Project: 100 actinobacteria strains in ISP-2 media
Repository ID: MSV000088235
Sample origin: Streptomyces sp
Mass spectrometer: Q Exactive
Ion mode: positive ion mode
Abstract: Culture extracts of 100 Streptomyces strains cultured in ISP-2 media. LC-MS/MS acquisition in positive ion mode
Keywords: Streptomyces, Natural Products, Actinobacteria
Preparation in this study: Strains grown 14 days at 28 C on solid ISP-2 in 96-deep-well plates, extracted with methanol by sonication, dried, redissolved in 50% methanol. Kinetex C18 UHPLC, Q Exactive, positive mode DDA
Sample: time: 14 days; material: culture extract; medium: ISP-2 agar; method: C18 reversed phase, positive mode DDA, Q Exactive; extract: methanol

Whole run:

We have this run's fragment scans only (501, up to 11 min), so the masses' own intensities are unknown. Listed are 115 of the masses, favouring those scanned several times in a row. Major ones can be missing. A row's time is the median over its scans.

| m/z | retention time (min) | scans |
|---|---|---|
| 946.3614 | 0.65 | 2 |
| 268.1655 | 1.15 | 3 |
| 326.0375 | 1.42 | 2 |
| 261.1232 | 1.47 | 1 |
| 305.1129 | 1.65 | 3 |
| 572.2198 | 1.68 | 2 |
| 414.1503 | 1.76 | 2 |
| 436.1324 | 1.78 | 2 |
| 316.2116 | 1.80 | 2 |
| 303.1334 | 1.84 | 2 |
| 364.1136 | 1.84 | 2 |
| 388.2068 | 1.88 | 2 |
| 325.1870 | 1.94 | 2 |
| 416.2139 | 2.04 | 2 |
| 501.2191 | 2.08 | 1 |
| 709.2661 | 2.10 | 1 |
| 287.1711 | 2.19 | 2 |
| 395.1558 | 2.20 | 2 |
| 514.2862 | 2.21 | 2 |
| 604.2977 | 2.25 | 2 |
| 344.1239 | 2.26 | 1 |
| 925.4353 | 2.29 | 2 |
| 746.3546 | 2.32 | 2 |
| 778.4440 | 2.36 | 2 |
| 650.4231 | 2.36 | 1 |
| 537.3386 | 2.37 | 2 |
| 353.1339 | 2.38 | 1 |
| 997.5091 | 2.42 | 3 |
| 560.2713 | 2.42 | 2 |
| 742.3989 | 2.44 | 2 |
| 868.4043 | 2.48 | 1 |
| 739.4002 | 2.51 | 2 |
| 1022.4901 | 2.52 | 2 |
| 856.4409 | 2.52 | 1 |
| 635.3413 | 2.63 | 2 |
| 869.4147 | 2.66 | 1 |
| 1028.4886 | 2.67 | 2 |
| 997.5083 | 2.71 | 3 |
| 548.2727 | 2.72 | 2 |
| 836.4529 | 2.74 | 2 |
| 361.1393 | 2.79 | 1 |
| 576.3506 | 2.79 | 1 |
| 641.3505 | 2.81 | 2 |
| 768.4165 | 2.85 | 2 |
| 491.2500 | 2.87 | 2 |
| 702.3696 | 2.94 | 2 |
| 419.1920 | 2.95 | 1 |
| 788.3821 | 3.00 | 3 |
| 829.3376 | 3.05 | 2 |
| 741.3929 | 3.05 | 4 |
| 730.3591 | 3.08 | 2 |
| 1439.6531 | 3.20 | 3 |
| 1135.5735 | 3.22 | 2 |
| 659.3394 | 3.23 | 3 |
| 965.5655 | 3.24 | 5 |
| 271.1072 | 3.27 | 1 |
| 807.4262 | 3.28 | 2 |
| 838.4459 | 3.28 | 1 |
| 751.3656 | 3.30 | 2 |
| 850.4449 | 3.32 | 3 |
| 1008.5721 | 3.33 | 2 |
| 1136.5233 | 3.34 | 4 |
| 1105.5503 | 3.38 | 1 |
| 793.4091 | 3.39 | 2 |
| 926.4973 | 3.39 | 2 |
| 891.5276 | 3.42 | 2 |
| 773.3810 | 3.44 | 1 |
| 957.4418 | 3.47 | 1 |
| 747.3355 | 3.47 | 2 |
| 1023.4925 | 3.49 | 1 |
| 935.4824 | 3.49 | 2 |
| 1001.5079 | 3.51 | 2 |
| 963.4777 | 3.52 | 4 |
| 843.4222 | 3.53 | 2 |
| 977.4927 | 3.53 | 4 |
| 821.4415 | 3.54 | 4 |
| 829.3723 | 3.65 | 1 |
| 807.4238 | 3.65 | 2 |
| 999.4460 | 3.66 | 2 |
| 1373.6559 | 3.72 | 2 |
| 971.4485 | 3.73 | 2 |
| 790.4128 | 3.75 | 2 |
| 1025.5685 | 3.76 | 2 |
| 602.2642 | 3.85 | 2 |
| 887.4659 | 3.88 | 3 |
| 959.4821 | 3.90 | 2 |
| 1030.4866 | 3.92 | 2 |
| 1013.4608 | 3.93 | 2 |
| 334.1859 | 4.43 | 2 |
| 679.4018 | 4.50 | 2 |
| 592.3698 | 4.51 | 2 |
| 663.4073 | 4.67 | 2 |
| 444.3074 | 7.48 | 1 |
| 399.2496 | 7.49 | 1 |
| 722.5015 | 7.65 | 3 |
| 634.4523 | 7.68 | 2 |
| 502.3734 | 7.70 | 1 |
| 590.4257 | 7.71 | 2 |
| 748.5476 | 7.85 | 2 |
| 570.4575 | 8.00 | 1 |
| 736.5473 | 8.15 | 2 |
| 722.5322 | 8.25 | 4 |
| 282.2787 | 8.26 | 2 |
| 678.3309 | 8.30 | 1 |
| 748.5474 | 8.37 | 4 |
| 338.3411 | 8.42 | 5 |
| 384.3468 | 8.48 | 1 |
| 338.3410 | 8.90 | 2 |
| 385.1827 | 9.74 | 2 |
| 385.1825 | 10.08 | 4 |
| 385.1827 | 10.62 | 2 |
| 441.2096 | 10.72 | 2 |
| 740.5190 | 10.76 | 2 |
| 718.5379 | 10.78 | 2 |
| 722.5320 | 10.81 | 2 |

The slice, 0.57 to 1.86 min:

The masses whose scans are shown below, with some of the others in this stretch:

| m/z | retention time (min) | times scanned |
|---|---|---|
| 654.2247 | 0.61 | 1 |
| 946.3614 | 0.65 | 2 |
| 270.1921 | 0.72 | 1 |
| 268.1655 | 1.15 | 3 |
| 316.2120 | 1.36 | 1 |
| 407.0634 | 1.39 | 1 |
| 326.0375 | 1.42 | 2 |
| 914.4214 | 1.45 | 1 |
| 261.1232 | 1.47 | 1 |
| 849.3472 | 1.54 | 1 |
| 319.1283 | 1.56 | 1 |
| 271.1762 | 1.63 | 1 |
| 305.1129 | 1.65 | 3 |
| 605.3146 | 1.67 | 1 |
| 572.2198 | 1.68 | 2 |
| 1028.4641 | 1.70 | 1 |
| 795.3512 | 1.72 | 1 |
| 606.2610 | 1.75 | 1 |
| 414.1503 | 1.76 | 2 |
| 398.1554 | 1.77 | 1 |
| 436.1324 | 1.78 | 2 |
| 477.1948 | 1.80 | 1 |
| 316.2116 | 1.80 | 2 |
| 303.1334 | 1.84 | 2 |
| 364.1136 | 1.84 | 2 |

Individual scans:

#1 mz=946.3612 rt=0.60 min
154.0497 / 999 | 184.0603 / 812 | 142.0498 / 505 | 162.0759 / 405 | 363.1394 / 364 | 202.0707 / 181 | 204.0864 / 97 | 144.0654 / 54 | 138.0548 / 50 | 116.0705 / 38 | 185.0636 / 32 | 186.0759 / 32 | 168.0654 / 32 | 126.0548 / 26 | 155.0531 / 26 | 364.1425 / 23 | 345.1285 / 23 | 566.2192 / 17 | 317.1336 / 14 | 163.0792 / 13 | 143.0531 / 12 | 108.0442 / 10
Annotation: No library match. No confident formula. Small ions: 144.0654 C6H10NO3+, 142.0498 C6H8NO3+.

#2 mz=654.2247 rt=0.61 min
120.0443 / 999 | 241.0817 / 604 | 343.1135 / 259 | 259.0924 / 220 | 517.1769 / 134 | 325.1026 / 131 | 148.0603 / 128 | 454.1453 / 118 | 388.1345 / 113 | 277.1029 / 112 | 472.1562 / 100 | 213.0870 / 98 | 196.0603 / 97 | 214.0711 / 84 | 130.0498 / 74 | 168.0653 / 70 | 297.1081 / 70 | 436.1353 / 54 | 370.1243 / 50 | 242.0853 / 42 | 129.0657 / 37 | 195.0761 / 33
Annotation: Likely formula C27H35N5O14 ([M+H]+, ion C27H36N5O14+). Likely class: Carboxylic acids and derivatives.
Chance of each structure for C27H35N5O14 [M+H]+:
  0.22 Nc1ccc(C(=O)NC(CCC(=O)NC(CCC(=O)NC(CCC(=O)NC(CCC(=O)O)C(=O)O)C(=O)O)C(=O)O)C(=O)O)cc1 (in silico)
  0.78 other
Fragment ions:
  517.1769: C20H29N4O12+ (C7H7NO2 lost)
  472.1562: C19H26N3O11+ (C8H10N2O3 lost)
  454.1453: C19H24N3O10+
  436.1353: C19H22N3O9+
  388.1345: C15H22N3O9+
  370.1243: C15H20N3O8+
  297.1081: C13H17N2O6+
  277.1029: C10H17N2O7+
  259.0924: C10H15N2O6+
  241.0817: C10H13N2O5+
  214.0711: C9H12NO5+
  213.0870: C9H13N2O4+
  196.0603: C9H10NO4+
  168.0653: C8H10NO3+
  148.0603: C5H10NO4+
  130.0498: C5H8NO3+
  120.0443: C7H6NO+

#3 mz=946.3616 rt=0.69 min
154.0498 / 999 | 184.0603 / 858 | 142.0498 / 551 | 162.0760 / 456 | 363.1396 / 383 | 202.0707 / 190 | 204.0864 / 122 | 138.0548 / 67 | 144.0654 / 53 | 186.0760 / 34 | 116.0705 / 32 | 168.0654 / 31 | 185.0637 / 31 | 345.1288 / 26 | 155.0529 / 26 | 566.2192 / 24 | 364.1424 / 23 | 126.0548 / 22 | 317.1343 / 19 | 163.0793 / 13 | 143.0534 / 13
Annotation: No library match. No confident formula. Small ions: 144.0654 C6H10NO3+, 142.0498 C6H8NO3+.

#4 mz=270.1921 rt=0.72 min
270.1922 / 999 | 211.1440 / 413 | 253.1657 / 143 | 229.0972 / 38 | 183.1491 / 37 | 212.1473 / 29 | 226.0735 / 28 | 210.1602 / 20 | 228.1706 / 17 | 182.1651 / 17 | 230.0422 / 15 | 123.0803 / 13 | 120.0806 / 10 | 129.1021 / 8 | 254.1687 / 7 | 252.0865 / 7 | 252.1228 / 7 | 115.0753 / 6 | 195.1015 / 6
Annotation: Likely formula C12H23N5O2 ([M+H]+, ion C12H24N5O2+). Likely class: Carboxylic acids and derivatives.
Chance of each structure for C12H23N5O2 [M+H]+:
  0.42 cyclo(L-Leu-Arg), CC(C)CC1NC(=O)C(CCCNC(=N)N)NC1=O
  0.04 CCC(C)C1NC(=O)C(CCCNC(=N)N)NC1=O (in silico)
  0.54 other
Fragment ions:
  270.1922: C12H24N5O2+ precursor
  253.1657: C12H21N4O2+ (NH3 lost)
  228.1706: C11H22N3O2+ (CH2N2 lost)
  211.1440: C11H19N2O2+ (CH5N3 lost)
  210.1602: C11H20N3O+ (CH4N2O lost)
  183.1491: C10H19N2O+ (C2H5N3O lost)

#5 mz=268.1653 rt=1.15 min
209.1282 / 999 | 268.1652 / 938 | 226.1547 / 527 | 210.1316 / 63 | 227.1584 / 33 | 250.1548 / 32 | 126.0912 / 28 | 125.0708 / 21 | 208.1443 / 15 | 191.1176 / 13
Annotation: Likely formula C13H21N3O3 ([M+H]+, ion C13H22N3O3+). Likely class: Carboxylic acids and derivatives.
Chance of each structure for C13H21N3O3 [M+H]+:
  0.21 CC(=O)NCCCCC1NC(=O)C2CCCN2C1=O (in silico)
  0.79 other
Fragment ions:
  268.1652: C13H22N3O3+ precursor
  226.1547: C11H20N3O2+ (C2H2O lost)
  209.1282: C11H17N2O2+ (C2H5NO lost)

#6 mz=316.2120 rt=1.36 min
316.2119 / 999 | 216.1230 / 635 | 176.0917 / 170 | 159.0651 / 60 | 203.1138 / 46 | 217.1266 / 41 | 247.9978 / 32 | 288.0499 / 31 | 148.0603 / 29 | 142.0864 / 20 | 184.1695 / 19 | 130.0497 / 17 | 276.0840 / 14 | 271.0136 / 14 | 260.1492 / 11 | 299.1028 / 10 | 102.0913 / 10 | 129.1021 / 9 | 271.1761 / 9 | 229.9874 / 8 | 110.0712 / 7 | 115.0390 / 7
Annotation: [M+H]+ of C16H29NO5; best candidate, uncertain: COC(=O)CCC(=O)OCCN1C(C)(C)CC(O)CC1(C)C.
Chance of each structure for C16H29NO5 [M+H]+:
  0.62 COC(=O)CCC(=O)OCCN1C(C)(C)CC(O)CC1(C)C
  0.06 C=C(CC(=O)OC)OOCCN1C(C)(C)CC(O)CC1(C)C
  0.03 COC(=O)CCC(=O)OCCN1C(C)(C)CCC(O)C1(C)C
  0.29 other
Fragment ions:
  316.2119: C16H30NO5+ precursor
  216.1230: C10H18NO4+ (C6H12O lost)
  176.0917: C7H14NO4+ (C9H16O lost)
  159.0651: C7H11O4+ (C9H19NO lost)
  148.0603: C5H10NO4+ (C11H20O lost)

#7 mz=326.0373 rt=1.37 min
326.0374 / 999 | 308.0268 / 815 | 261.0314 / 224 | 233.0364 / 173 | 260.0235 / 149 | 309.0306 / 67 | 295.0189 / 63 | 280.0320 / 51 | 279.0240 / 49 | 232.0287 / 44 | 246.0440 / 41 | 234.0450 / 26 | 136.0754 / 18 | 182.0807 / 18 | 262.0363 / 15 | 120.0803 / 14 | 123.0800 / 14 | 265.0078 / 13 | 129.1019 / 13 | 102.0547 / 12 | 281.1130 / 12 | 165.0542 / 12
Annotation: [M+H]+ of C11H11N5O3S2, probably Urothion, CSc1c(C(O)CO)sc2nc3nc(N)[nH]c(=O)c3nc12. Likely class: Pteridines and derivatives.
Chance of each structure for C11H11N5O3S2 [M+H]+:
  0.77 Urothion, CSc1c(C(O)CO)sc2nc3nc(N)[nH]c(=O)c3nc12
  0.23 other
Fragment ions:
  326.0374: C11H12N5O3S2+ precursor
  308.0268: C11H10N5O2S2+ (H2O lost)
  280.0320: C10H10N5OS2+ (CH2O2 lost)
  261.0314: C10H7N5O2S+•
  260.0235: C10H6N5O2S+
  246.0440: C10H8N5OS+ (CH4O2S lost)
  233.0364: C9H7N5OS+•
  232.0287: C9H6N5OS+ (C2H6O2S lost)

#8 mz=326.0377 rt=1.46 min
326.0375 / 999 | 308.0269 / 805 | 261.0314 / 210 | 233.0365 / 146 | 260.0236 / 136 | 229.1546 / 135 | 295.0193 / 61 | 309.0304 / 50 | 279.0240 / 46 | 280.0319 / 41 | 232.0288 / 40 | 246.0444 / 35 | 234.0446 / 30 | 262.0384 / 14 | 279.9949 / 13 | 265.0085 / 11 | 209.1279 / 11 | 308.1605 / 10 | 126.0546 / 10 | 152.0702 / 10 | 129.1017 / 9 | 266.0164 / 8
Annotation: [M+H]+ of C11H11N5O3S2, probably Urothion, CSc1c(C(O)CO)sc2nc3nc(N)[nH]c(=O)c3nc12. Likely class: Pteridines and derivatives.
Chance of each structure for C11H11N5O3S2 [M+H]+:
  0.77 Urothion, CSc1c(C(O)CO)sc2nc3nc(N)[nH]c(=O)c3nc12
  0.23 other
Fragment ions:
  326.0375: C11H12N5O3S2+ precursor
  308.0269: C11H10N5O2S2+ (H2O lost)
  280.0319: C10H10N5OS2+ (CH2O2 lost)
  261.0314: C10H7N5O2S+•
  260.0236: C10H6N5O2S+
  246.0444: C10H8N5OS+ (CH4O2S lost)
  233.0365: C9H7N5OS+•
  232.0288: C9H6N5OS+ (C2H6O2S lost)

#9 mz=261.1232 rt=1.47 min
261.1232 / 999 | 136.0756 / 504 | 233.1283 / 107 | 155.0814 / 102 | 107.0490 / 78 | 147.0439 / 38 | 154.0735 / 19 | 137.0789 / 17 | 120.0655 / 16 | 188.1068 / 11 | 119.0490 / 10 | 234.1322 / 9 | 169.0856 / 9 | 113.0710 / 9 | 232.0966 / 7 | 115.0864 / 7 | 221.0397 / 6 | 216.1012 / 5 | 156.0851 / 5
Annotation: C14H16N2O3, [M+H]+: cyclo(tyrosyl-prolyl) or an isomer (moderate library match). O=C1C(Cc2ccc(O)cc2)N=C(O)C2CCCN12. Class: Organic acids and derivatives / Carboxylic acids and derivatives.
Fragment ions:
  261.1232: C14H17N2O3+ precursor
  233.1283: C13H17N2O2+ (CO lost)
  188.1068: C12H14NO+ (C2H3NO2 lost)
  155.0814: C7H11N2O2+ (C7H6O lost)
  147.0439: C9H7O2+ (C5H10N2O lost)
  136.0756: C8H10NO+ (C6H7NO2 lost)
  119.0490: C8H7O+ (C6H10N2O2 lost)
  113.0710: C5H9N2O+ (C9H8O2 lost)
  107.0490: C7H7O+ (C7H10N2O2 lost)

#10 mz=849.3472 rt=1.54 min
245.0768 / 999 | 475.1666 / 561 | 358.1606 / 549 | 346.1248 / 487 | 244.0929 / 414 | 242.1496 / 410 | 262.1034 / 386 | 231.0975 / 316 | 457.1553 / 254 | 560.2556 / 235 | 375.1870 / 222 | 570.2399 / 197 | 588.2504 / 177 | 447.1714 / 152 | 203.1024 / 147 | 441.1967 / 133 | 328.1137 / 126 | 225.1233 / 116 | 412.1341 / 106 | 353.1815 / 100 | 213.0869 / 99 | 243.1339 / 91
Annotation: Tentative composition C33H53N8O18+.
Fragment ions:
  245.0768: C9H13N2O6+
  243.1339: C11H19N2O4+
  242.1496: C11H20N3O3+
  231.0975: C9H15N2O5+
  225.1233: C11H17N2O3+
  213.0869: C9H13N2O4+
  203.1024: C8H15N2O4+

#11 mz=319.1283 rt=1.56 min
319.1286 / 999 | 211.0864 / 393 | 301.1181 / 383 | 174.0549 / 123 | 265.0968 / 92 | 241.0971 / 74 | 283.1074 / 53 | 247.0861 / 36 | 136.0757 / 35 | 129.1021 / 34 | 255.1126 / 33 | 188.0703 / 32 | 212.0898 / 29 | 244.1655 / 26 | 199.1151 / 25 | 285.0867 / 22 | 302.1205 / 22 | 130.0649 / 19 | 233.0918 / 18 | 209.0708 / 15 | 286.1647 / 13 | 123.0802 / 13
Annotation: Likely formula C16H18N2O5 ([M+H]+, ion C16H19N2O5+).
Chance of each structure for C16H18N2O5 [M+H]+:
  0.16 1-(1H-perimidin-2-yl)pentane-1,2,3,4,5-pentol, OCC(O)C(O)C(O)C(O)C1=Nc2cccc3cccc(c23)N1
  0.13 1-(9H-pyrido[3,4-b]indol-1-yl)pentane-1,2,3,4,5-pentol, OCC(O)C(O)C(O)C(O)c1nccc2c1[nH]c1ccccc12 (in silico)
  0.13 1-(1H-benzo[f]benzimidazol-2-yl)pentane-1,2,3,4,5-pentol, OCC(O)C(O)C(O)C(O)c1nc2cc3ccccc3cc2[nH]1
  0.06 OCc1cc2c([nH]c3ccccc32)c(C(O)C(O)C(O)CO)n1
  0.52 other
Fragment ions:
  319.1286: C16H19N2O5+ precursor
  301.1181: C16H17N2O4+ (H2O lost)
  285.0867: C15H13N2O4+
  283.1074: C16H15N2O3+ (2 H2O lost)
  265.0968: C16H13N2O2+ (3 H2O lost)
  255.1126: C15H15N2O2+ (CH2O2 + H2O lost)
  247.0861: C16H11N2O+
  241.0971: C14H13N2O2+ (C2H6O3 lost)
  233.0918: C12H13N2O3+ (C4H6O2 lost)
  211.0864: C13H11N2O+ (C3H8O4 lost)
  188.0703: C11H10NO2+ (C5H9NO3 lost)
  174.0549: C10H8NO2+ (C6H11NO3 lost)
  136.0757: C8H10NO+ (C8H9NO4 lost)
  130.0649: C9H8N+ (C7H11NO5 lost)
  129.1021: C6H13N2O+ (C10H6O4 lost)

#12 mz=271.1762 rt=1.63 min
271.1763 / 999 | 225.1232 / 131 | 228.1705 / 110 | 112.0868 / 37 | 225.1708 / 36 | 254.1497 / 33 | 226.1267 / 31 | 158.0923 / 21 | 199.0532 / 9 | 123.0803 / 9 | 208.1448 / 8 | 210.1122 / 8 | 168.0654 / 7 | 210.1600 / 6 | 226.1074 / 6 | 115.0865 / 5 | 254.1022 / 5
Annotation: Likely formula C12H22N4O3 ([M+H]+, ion C12H23N4O3+). Likely class: Carboxylic acids and derivatives.
Fragment ions:
  271.1763: C12H23N4O3+ precursor
  254.1497: C12H20N3O3+ (NH3 lost)
  228.1705: C11H22N3O2+ (HNCO lost)
  225.1708: C11H21N4O+ (CH2O2 lost)
  225.1232: C11H17N2O3+ (CH6N2 lost)
  210.1600: C11H20N3O+ (CH3NO2 lost)
  210.1122: C11H16NO3+ (CH7N3 lost)
  208.1448: C11H18N3O+ (CH5NO2 lost)
  168.0654: C8H10NO3+ (C4H13N3 lost)
  158.0923: C6H12N3O2+ (C6H11NO lost)
  123.0803: C8H11O+ (C4H12N4O2 lost)
  112.0868: C5H10N3+ (C7H13NO3 lost)

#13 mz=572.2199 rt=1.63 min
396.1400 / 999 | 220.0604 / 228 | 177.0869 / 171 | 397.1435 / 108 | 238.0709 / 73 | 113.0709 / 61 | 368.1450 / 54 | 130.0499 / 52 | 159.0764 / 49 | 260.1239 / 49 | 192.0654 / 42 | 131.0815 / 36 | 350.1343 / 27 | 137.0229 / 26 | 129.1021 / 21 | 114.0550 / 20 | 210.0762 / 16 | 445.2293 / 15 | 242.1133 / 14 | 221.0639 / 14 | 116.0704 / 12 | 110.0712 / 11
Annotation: Tentatively Rhodochelin, CC(OC(=O)C(N)CCCN(O)C=O)C(NC(=O)c1cccc(O)c1O)C(=O)NC(CCCN(O)C=O)C(=O)O or a related isomer (C23H33N5O12, [M+H]+).
Chance of each structure for C23H33N5O12 [M+H]+:
  0.40 Rhodochelin, CC(OC(=O)C(N)CCCN(O)C=O)C(NC(=O)c1cccc(O)c1O)C(=O)NC(CCCN(O)C=O)C(=O)O
  0.60 other
Fragment ions:
  396.1400: C17H22N3O8+ (C6H12N2O4 lost)
  368.1450: C16H22N3O7+
  260.1239: C10H18N3O5+
  238.0709: C11H12NO5+
  220.0604: C11H10NO4+
  192.0654: C10H10NO3+
  177.0869: C6H13N2O4+
  159.0764: C6H11N2O3+
  130.0499: C5H8NO3+
  113.0709: C5H9N2O+

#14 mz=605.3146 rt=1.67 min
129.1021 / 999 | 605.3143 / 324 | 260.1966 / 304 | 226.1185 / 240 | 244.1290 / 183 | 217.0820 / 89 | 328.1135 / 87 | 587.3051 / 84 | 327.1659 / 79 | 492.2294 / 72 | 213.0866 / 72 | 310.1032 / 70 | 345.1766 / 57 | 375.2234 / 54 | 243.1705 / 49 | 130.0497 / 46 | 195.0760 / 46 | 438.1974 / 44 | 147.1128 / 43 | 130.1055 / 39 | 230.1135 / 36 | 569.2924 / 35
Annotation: Likely formula C25H44N6O11 ([M+H]+, ion C25H45N6O11+).
Fragment ions:
  605.3143: C25H45N6O11+ precursor
  587.3051: C25H43N6O10+ (H2O lost)
  492.2294: C19H34N5O10+ (C6H11NO lost)
  438.1974: C18H32NO11+ (C7H13N5 lost)
  375.2234: C16H31N4O6+
  310.1032: C13H16N3O6+
  260.1966: C12H26N3O3+
  244.1290: C10H18N3O4+
  243.1705: C12H23N2O3+
  226.1185: C10H16N3O3+
  217.0820: C8H13N2O5+
  213.0866: C9H13N2O4+
  195.0760: C9H11N2O3+
  147.1128: C6H15N2O2+
  130.0497: C5H8NO3+
  129.1021: C6H13N2O+

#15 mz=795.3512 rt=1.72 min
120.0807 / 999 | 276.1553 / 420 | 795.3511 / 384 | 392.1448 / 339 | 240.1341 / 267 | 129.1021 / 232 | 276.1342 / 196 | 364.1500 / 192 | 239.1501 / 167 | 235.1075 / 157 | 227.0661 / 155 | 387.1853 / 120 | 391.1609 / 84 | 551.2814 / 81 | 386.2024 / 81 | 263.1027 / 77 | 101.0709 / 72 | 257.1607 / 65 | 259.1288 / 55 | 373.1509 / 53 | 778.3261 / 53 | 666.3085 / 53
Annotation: Likely formula C34H50N8O14 ([M+H]+, ion C34H51N8O14+).
Fragment ions:
  795.3511: C34H51N8O14+ precursor
  778.3261: C34H48N7O14+ (NH3 lost)
  666.3085: C29H44N7O11+ (C5H7NO3 lost)
  276.1342: C14H18N3O3+
  257.1607: C11H21N4O3+
  240.1341: C11H18N3O3+
  235.1075: C12H15N2O3+
  227.0661: C9H11N2O5+
  129.1021: C6H13N2O+
  120.0807: C8H10N+
  101.0709: C4H9N2O+

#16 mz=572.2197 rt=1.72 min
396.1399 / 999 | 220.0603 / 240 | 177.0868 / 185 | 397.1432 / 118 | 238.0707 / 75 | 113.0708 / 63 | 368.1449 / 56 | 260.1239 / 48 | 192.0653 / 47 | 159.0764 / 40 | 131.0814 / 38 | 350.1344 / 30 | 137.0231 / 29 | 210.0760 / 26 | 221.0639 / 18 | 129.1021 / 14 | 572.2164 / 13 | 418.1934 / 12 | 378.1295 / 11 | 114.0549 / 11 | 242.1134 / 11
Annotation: Tentatively Rhodochelin, CC(OC(=O)C(N)CCCN(O)C=O)C(NC(=O)c1cccc(O)c1O)C(=O)NC(CCCN(O)C=O)C(=O)O or a related isomer (C23H33N5O12, [M+H]+).
Chance of each structure for C23H33N5O12 [M+H]+:
  0.40 Rhodochelin, CC(OC(=O)C(N)CCCN(O)C=O)C(NC(=O)c1cccc(O)c1O)C(=O)NC(CCCN(O)C=O)C(=O)O
  0.60 other
Fragment ions:
  572.2164: C23H34N5O12+ precursor
  396.1399: C17H22N3O8+ (C6H12N2O4 lost)
  368.1449: C16H22N3O7+
  260.1239: C10H18N3O5+
  238.0707: C11H12NO5+
  220.0603: C11H10NO4+
  192.0653: C10H10NO3+
  177.0868: C6H13N2O4+
  159.0764: C6H11N2O3+
  113.0708: C5H9N2O+

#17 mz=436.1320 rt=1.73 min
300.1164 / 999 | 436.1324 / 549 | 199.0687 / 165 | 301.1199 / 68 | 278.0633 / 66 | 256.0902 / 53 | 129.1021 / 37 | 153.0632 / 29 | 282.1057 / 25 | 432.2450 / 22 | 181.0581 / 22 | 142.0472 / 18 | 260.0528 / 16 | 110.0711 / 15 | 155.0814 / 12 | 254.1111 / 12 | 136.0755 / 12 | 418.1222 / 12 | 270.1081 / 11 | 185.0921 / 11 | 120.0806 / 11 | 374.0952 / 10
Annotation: Tentatively CC(O)C(NC(=O)c1cccc(O)c1O)C(=O)NC(CCCN(O)C=O)C(=O)O or a related isomer (C17H23N3O9, [M+Na]+). Likely class: Carboxylic acids and derivatives.
Fragment ions:
  436.1324: C17H23N3NaO9+ precursor
  300.1164: C10H19N3NaO6+ (C7H4O3 lost)
  256.0902: C8H15N3NaO5+ (C9H8O4 lost)
  199.0687: C6H12N2NaO4+

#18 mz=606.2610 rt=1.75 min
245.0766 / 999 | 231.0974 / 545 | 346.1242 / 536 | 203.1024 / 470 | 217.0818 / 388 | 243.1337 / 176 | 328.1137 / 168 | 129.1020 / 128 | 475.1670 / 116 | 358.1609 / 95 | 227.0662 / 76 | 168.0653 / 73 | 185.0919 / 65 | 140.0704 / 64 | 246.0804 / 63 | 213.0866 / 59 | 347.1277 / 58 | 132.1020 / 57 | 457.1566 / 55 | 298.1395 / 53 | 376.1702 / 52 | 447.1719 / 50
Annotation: Likely formula C24H39N5O13 ([M+H]+, ion C24H40N5O13+). Likely class: Carboxylic acids and derivatives.
Chance of each structure for C24H39N5O13 [M+H]+:
  0.06 CCC(C)C(NC(=O)C(CCC(=O)O)NC(=O)C(CC(=O)O)NC(=O)C(CCC(=O)O)NC(=O)C(N)C(C)O)C(=O)O (in silico)
  0.04 CC(C)CC(NC(=O)C(CCC(=O)O)NC(=O)C(CC(=O)O)NC(=O)C(CCC(=O)O)NC(=O)C(N)C(C)O)C(=O)O (in silico)
  0.90 other
Fragment ions:
  475.1670: C18H27N4O11+ (C6H13NO2 lost)
  457.1566: C18H25N4O10+ (C6H15NO3 lost)
  447.1719: C17H27N4O10+ (C7H13NO3 lost)
  376.1702: C15H26N3O8+
  358.1609: C15H24N3O7+
  346.1242: C13H20N3O8+
  328.1137: C13H18N3O7+
  298.1395: C13H20N3O5+
  245.0766: C9H13N2O6+
  243.1337: C11H19N2O4+
  231.0974: C9H15N2O5+
  227.0662: C9H11N2O5+
  217.0818: C8H13N2O5+
  213.0866: C9H13N2O4+
  203.1024: C8H15N2O4+
  185.0919: C8H13N2O3+
  168.0653: C8H10NO3+
  140.0704: C7H10NO2+
  132.1020: C6H14NO2+
  129.1020: C6H13N2O+

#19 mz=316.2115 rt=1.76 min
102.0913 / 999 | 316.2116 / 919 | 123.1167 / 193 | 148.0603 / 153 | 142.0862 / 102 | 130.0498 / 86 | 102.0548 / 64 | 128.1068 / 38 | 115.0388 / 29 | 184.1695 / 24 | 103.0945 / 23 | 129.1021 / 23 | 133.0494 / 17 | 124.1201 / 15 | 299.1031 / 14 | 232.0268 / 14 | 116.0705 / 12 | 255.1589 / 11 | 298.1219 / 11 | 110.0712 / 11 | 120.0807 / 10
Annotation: Tentative composition C16H30NO5+.
Chance of each structure for C16H29NO5 [M+H]+:
  0.12 CC1(C)CC(OC(=O)CCCC(=O)O)CC(C)(C)N1CCO (in silico)
  0.88 other
Fragment ions:
  316.2116: C16H30NO5+ precursor
  148.0603: C5H10NO4+ (C11H20O lost)
  142.0862: C7H12NO2+ (C9H18O3 lost)
  130.0498: C5H8NO3+ (C11H22O2 lost)
  123.1167: C9H15+ (C7H15NO5 lost)
  102.0913: C5H12NO+
  102.0548: C4H8NO2+

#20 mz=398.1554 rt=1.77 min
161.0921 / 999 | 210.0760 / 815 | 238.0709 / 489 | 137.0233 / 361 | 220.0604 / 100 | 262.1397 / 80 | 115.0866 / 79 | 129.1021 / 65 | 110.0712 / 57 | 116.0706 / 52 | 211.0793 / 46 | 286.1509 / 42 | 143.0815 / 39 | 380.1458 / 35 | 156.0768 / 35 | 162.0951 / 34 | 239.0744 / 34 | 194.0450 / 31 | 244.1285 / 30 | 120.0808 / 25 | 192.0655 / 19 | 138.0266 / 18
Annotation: Likely formula C17H23N3O8 ([M+H]+, ion C17H24N3O8+). Likely class: Carboxylic acids and derivatives.
Fragment ions:
  262.1397: C10H20N3O5+ (C7H4O3 lost)
  238.0709: C11H12NO5+ (C6H12N2O3 lost)
  220.0604: C11H10NO4+ (C6H14N2O4 lost)
  210.0760: C10H12NO4+ (C7H12N2O4 lost)
  161.0921: C6H13N2O3+
  137.0233: C7H5O3+
  129.1021: C6H13N2O+
  116.0706: C5H10NO2+
  115.0866: C5H11N2O+
  110.0712: C5H8N3+

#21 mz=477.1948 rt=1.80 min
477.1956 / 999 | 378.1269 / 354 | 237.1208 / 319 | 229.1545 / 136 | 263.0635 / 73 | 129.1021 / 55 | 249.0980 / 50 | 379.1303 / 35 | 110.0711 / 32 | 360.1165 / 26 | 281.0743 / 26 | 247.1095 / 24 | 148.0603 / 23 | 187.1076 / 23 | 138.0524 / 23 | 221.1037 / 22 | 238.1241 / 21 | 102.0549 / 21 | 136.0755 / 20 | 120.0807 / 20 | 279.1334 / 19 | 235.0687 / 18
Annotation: Likely formula C20H30N4O8 ([M+Na]+, ion C20H30N4NaO8+). Likely class: Polypeptides.
Chance of each structure for C20H30N4O8 [M+Na]+:
  0.17 CC(C)C(NC(=O)C1CCCN1C(=O)C(CCC(=O)O)NC(=O)C1CCC(=O)N1)C(=O)O (in silico)
  0.83 other
Fragment ions:
  477.1956: C20H30N4NaO8+ precursor
  378.1269: C15H21N3NaO7+ (C5H9NO lost)
  360.1165: C15H19N3NaO6+ (C5H11NO2 lost)
  279.1334: C14H19N2O4+ (C6H11N2NaO4 lost)
  247.1095: C16H16NaO+
  237.1208: C10H18N2NaO3+
  235.0687: C9H12N2NaO4+
  229.1545: C11H21N2O3+
  221.1037: C10H13N4O2+
  187.1076: C8H15N2O3+
  148.0603: C5H10NO4+
  138.0524: C5H9NNaO2+
  136.0755: C8H10NO+
  129.1021: C6H13N2O+
  120.0807: C8H10N+
  110.0711: C5H8N3+
  102.0549: C4H8NO2+

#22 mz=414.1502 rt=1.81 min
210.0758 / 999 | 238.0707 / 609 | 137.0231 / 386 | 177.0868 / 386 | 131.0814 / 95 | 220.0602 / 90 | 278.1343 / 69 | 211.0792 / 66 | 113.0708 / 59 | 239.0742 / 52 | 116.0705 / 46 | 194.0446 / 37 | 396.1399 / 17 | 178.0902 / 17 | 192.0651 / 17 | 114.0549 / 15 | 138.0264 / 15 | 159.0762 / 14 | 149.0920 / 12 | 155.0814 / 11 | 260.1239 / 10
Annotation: Comes out with scan 17, and together they fit one molecule, C17H23N3O9, as [M+Na]+ there and [M+H]+ here. That would make the ion C17H24N3O9+.
Chance of each structure for C17H23N3O9 [M+H]+:
  0.43 CC(O)C(NC(=O)c1cccc(O)c1O)C(=O)NC(CCCN(O)C=O)C(=O)O
  0.57 other
Fragment ions:
  278.1343: C10H20N3O6+ (C7H4O3 lost)
  238.0707: C11H12NO5+ (C6H12N2O4 lost)
  220.0602: C11H10NO4+ (C6H14N2O5 lost)
  210.0758: C10H12NO4+
  177.0868: C6H13N2O4+
  137.0231: C7H5O3+
  131.0814: C5H11N2O2+
  116.0705: C5H10NO2+
  113.0708: C5H9N2O+

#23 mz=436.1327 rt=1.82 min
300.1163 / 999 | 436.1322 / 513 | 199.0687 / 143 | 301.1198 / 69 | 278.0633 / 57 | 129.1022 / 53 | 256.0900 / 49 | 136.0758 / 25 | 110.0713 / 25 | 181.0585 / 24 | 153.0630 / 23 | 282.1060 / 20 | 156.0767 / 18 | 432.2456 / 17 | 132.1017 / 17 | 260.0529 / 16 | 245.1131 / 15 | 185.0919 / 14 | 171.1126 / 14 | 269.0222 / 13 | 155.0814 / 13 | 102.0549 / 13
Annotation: Tentatively CC(O)C(NC(=O)c1cccc(O)c1O)C(=O)NC(CCCN(O)C=O)C(=O)O or a related isomer (C17H23N3O9, [M+Na]+). Likely class: Carboxylic acids and derivatives.
Fragment ions:
  436.1322: C17H23N3NaO9+ precursor
  300.1163: C10H19N3NaO6+ (C7H4O3 lost)
  256.0900: C8H15N3NaO5+ (C9H8O4 lost)
  199.0687: C6H12N2NaO4+
  129.1022: C6H13N2O+

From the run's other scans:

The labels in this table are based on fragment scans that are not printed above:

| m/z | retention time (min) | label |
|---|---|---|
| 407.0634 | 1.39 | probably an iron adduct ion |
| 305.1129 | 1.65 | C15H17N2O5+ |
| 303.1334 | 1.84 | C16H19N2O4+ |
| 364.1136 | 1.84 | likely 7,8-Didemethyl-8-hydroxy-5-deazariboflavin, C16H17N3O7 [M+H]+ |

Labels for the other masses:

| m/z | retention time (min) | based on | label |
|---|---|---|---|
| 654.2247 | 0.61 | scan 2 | probably C27H35N5O14 [M+H]+ |
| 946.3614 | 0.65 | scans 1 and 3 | unknown |
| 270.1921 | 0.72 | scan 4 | probably C12H23N5O2 [M+H]+ |
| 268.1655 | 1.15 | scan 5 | probably C13H21N3O3 [M+H]+ |
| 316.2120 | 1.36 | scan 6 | tentatively COC(=O)CCC(=O)OCCN1C(C)(C)CC(O)CC1(C)C, C16H29NO5 [M+H]+, usually a lab contaminant |
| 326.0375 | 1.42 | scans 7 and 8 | likely Urothion, C11H11N5O3S2 [M+H]+ |
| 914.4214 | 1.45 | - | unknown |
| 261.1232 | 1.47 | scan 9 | tentatively cyclo(tyrosyl-prolyl) or an isomer, C14H16N2O3 [M+H]+ |
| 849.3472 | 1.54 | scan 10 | tentatively C33H53N8O18+ |
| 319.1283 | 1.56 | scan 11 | probably C16H18N2O5 [M+H]+ |
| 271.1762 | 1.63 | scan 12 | probably C12H22N4O3 [M+H]+ |
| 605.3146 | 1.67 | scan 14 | probably C25H44N6O11 [M+H]+ |
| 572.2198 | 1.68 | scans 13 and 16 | tentatively Rhodochelin or an isomer, C23H33N5O12 [M+H]+ |
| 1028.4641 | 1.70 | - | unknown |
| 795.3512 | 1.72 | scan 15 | probably C34H50N8O14 [M+H]+ |
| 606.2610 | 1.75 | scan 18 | probably C24H39N5O13 [M+H]+ |
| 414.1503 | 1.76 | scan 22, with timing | probably [M+H]+ of the molecule that gives 436.1324 (C17H23N3O9) |
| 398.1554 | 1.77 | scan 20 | probably C17H23N3O8 [M+H]+ |
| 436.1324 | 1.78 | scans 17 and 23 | tentatively CC(O)C(NC(=O)c1cccc(O)c1O)C(=O)NC(CCCN(O)C=O)C(=O)O or an isomer, C17H23N3O9 [M+Na]+ |
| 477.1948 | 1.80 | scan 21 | probably C20H30N4O8 [M+Na]+ |
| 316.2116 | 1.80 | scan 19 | tentatively C16H30NO5+ |

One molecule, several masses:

- At 1.78 min, 2 masses probably come from one molecule, tentatively CC(O)C(NC(=O)c1cccc(O)c1O)C(=O)NC(CCCN(O)C=O)C(=O)O or an isomer (C17H23N3O9): 436.1324 [M+Na]+ and 414.1503 [M+H]+.